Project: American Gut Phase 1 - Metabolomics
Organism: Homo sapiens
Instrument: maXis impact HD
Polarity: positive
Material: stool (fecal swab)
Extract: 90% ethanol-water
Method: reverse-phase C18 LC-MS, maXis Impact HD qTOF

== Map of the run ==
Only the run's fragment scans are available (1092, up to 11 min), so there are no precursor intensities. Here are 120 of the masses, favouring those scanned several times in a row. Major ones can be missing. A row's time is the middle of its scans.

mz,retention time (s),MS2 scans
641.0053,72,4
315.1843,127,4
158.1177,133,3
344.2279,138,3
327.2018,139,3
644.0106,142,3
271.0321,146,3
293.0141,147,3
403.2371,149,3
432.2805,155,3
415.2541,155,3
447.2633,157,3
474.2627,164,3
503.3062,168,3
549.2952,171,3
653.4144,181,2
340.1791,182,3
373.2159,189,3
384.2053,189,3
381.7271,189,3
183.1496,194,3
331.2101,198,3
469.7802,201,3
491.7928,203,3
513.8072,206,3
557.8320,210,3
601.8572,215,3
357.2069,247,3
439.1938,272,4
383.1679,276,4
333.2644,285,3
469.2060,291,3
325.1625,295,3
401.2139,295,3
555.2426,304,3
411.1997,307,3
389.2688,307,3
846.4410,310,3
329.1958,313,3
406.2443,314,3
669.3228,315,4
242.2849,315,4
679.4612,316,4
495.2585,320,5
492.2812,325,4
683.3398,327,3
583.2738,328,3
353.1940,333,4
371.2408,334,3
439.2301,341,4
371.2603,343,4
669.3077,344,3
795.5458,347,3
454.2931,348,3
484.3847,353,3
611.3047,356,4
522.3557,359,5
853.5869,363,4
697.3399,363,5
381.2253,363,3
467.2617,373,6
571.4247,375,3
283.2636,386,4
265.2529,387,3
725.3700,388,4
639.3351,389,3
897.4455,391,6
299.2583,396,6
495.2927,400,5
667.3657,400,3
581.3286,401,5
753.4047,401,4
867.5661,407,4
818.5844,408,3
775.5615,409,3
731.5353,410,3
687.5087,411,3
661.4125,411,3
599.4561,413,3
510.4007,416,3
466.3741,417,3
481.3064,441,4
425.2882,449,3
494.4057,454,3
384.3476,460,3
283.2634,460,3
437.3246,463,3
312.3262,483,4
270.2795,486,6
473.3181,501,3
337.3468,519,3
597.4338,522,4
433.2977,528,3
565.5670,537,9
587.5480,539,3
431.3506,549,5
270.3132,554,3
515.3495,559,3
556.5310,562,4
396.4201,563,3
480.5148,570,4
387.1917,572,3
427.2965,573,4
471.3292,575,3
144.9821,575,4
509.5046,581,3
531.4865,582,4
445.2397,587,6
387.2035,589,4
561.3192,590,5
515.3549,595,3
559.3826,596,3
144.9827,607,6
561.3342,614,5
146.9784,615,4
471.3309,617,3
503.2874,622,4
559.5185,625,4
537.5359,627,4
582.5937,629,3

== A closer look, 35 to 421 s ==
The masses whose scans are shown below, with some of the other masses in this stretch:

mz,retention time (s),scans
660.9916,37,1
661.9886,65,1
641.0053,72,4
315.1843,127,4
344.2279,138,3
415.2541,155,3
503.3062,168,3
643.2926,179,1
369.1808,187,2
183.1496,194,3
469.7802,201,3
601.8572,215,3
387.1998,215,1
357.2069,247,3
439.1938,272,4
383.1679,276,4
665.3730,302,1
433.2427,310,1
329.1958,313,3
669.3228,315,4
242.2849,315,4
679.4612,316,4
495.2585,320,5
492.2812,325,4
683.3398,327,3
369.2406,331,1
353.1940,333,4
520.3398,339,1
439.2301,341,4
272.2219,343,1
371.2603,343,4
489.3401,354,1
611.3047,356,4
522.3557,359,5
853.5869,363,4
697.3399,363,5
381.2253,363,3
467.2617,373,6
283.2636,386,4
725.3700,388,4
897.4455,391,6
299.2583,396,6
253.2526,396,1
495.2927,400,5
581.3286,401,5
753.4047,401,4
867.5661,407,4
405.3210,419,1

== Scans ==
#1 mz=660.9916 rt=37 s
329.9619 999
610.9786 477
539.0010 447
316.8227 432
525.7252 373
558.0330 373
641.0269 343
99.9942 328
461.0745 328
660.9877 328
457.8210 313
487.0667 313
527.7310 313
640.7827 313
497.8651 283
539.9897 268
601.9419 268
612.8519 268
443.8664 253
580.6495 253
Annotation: Reads as inorganic or metal-containing ion. Confidence 0.65.

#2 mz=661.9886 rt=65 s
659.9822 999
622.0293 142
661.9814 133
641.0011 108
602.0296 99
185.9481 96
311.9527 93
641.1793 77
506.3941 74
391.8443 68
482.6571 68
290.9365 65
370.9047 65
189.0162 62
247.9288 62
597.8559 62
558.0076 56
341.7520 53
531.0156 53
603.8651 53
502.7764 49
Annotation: Reads as inorganic or metal-containing ion. Confidence 0.65.

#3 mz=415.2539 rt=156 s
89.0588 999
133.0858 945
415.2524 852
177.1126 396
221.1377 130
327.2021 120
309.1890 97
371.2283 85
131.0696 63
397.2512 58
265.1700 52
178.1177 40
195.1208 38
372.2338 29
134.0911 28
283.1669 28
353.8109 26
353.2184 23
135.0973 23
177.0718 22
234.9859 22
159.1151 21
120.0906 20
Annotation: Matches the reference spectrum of Nonaethylene glycol. Formula C18H38O10, ion [M+H]+, structure OCCOCCOCCOCCOCCOCCOCCOCCOCCO. Compound class: Organic oxygen compounds > Organooxygen compounds.

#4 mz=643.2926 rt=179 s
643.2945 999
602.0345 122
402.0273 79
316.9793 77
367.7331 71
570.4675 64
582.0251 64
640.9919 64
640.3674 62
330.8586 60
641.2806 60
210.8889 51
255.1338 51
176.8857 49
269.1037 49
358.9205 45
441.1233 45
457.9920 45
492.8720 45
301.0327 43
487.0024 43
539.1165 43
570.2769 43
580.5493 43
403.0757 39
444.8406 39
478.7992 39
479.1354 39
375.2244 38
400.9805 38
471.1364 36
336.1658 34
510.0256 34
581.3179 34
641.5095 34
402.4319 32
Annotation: Ion formula probably C26H52KO15+. Another ion of the same compound would help confirm this.

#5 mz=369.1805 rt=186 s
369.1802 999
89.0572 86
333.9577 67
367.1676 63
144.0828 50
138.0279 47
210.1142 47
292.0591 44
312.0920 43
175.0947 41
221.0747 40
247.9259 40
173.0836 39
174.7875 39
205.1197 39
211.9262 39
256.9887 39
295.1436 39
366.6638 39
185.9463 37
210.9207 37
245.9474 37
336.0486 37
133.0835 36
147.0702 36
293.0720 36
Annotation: Ion formula probably C21H25N2O4+.

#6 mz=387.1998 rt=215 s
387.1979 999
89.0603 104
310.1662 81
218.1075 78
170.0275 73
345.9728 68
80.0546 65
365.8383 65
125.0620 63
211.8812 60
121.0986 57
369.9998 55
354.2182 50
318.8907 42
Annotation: Ion formula probably C17H32NaO8+. Another ion of the same compound would help confirm this.

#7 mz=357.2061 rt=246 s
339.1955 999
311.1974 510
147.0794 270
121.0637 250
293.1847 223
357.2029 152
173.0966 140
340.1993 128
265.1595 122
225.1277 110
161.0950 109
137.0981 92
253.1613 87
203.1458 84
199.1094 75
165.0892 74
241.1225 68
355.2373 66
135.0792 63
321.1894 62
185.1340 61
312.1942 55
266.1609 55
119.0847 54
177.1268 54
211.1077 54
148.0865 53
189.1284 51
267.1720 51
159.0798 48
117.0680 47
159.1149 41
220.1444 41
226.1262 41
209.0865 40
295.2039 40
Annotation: Ion C22H29O4+, likely [M+H]+ of C22H28O4; structure open. Confidence 0.95.
Candidates for C22H28O4 [M+H]+, with the chance of each: CC(C(=O)O)C1CCC2C3CCC4=CC(=O)C=CC4(C)C3C(=O)CC12C 0.08; CC1CC2C3CCC4=CC(=O)C=CC4(C)C3CCC2(C)C1C(=O)C(=O)O 0.05; CC(C(=O)O)C1CCC2C3CCC4=CC(=O)C=CC4(C)C3CC(=O)C12C (in silico) 0.05; CC1CC2C3CCC4=CC(=O)C=CC4(C)C34OC4CC2(C)C1C(=O)CO 0.04; none of these 0.78

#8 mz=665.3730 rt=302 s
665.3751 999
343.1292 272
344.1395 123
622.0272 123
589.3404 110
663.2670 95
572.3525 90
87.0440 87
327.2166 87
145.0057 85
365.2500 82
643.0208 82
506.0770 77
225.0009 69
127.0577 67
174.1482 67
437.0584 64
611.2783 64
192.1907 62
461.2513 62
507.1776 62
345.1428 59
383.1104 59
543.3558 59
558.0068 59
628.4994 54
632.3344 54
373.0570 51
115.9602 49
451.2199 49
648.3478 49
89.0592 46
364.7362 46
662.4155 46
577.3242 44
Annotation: Composition C30H58NaO14+; not identified further. Another ion of the same compound would help confirm this.

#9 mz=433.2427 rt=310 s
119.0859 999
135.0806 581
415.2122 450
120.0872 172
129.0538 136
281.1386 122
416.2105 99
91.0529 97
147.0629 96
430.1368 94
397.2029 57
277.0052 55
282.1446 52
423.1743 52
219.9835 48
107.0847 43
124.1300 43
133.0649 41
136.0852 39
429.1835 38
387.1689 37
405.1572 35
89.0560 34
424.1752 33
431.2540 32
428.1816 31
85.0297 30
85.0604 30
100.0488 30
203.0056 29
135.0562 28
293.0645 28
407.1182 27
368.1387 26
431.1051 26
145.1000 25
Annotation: Low-mass fragments fit 135.0806 C9H11O+, 119.0859 C9H11+.

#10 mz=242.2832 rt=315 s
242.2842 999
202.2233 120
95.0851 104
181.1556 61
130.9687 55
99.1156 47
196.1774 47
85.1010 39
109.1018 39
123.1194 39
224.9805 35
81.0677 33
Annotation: Ion formula probably C16H36N+. This scan alone may not settle the call.

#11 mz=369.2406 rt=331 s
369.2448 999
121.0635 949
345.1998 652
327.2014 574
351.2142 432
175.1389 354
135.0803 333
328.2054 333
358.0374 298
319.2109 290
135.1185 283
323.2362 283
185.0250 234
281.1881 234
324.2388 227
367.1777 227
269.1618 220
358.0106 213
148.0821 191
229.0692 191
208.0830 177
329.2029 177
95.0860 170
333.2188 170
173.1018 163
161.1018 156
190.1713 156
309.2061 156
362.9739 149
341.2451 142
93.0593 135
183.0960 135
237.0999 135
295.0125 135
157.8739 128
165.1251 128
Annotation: Mass differences fit CO to 341.2451, 2 H2O to 333.2188, CH2O2 to 323.2362. Low-mass fragments fit 95.0860 C7H11+.

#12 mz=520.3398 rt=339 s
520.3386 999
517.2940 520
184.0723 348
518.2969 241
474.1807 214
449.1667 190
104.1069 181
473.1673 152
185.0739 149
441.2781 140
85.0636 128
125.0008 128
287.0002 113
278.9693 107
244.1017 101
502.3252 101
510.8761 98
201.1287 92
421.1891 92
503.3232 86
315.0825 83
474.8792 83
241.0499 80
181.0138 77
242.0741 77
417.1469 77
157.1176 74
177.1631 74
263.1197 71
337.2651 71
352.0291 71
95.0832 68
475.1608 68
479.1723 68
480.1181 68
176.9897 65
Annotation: LPC 18:2, C26H50NO7P, [M+H]+; lysophosphatidylcholine by its class-specific fragments. Double-bond position and branching are not determined.

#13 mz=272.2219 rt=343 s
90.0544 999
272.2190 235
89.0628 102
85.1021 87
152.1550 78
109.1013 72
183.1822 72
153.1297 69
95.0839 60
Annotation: Likely 2-(dodecanoylamino)propanoic acid, CCCCCCCCCCCC(=O)NC(C)C(=O)O or a close isomer (C15H29NO3, [M+H]+). Confidence 0.80.
Candidates for C15H29NO3 [M+H]+, with the chance of each: 2-(dodecanoylamino)propanoic acid, CCCCCCCCCCCC(=O)NC(C)C(=O)O 0.39; N-Dodecanoyl-N-methylglycine, CCCCCCCCCCCC(=O)N(C)CC(=O)O 0.17; none of these 0.44

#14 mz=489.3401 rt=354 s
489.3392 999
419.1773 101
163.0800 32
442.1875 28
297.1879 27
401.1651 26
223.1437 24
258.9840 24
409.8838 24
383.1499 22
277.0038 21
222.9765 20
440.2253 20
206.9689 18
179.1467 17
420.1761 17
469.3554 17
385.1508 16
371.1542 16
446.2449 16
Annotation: Ion formula probably C24H50NaO8+. Another ion of the same compound would help confirm this.

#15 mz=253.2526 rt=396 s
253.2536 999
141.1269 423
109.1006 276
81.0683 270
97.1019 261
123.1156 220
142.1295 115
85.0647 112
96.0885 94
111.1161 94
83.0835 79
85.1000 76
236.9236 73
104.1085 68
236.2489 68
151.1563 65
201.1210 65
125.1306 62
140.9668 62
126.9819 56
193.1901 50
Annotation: Composition C17H33O+; not identified further. Confidence 0.92.
Candidates for C17H32O [M+H]+, with the chance of each: heptadec-10-en-2-one, CCCCCCC=CCCCCCCCC(C)=O 0.08; 2-[(Z)-dec-2-enyl]-3-pentyloxirane, CCCCCCCC=CCC1OC1CCCCC 0.08; COCCC1C(C)CCC2C(C)(C)CCCC12C 0.08; heptadec-6-en-2-one, CCCCCCCCCCC=CCCCC(C)=O 0.08; none of these 0.68

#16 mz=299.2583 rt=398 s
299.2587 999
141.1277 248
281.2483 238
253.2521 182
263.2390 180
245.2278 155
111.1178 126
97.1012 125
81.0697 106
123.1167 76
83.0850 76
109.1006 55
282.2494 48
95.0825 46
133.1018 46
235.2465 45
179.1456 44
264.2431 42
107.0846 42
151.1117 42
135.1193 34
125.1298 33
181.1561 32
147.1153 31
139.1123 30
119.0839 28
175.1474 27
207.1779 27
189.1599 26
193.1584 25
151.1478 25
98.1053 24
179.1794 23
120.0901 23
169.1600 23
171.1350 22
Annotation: Composition C18H35O3+; not identified further. Confidence 1.00.

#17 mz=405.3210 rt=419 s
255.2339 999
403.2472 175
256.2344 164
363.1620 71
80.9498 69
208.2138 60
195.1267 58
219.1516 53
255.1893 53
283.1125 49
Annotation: Composition C22H45O6+; not identified further. This scan alone may not settle the call.

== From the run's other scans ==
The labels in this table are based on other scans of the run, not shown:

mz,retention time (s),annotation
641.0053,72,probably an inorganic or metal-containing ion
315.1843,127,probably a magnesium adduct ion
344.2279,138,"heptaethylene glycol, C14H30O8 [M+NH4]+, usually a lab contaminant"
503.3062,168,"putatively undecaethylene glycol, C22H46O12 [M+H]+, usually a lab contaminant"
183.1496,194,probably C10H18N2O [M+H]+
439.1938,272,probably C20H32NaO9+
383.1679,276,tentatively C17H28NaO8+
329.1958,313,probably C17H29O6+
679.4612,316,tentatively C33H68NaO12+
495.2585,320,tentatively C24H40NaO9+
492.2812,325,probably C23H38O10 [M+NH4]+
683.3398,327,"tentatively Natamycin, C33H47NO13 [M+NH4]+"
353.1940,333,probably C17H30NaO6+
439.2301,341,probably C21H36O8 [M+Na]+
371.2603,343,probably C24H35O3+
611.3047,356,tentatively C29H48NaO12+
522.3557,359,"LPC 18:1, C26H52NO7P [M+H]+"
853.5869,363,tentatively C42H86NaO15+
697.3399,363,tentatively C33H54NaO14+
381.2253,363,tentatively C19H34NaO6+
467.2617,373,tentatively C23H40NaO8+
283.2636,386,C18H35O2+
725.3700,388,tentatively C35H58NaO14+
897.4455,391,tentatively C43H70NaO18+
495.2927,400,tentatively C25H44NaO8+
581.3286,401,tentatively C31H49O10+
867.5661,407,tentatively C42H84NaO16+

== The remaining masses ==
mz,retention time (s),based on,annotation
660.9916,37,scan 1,probably an inorganic or metal-containing ion
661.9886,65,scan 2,probably an inorganic or metal-containing ion
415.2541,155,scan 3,"putatively Nonaethylene glycol, C18H38O10 [M+H]+, usually a lab contaminant"
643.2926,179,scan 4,tentatively C26H52KO15+
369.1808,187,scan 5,tentatively C21H25N2O4+
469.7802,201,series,"probably an ethoxylated polymer, in a series 44.026 Da apart in neutral mass"
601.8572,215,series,"probably an ethoxylated polymer, in a series 44.026 Da apart in neutral mass"
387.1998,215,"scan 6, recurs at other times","tentatively C17H32NaO8+ (perhaps background, or a peak's tail)"
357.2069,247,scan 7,probably C22H28O4 [M+H]+
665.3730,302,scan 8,probably C30H58NaO14+
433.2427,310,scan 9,no label
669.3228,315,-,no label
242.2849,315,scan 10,tentatively C16H36N+
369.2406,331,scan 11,no label
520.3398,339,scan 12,"LPC 18:2, C26H50NO7P [M+H]+"
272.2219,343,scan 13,"likely 2-(dodecanoylamino)propanoic acid or an isomer, C15H29NO3 [M+H]+"
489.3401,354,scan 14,tentatively C24H50NaO8+
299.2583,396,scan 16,C18H35O3+
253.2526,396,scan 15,C17H33O+
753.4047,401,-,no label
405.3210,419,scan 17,probably C22H45O6+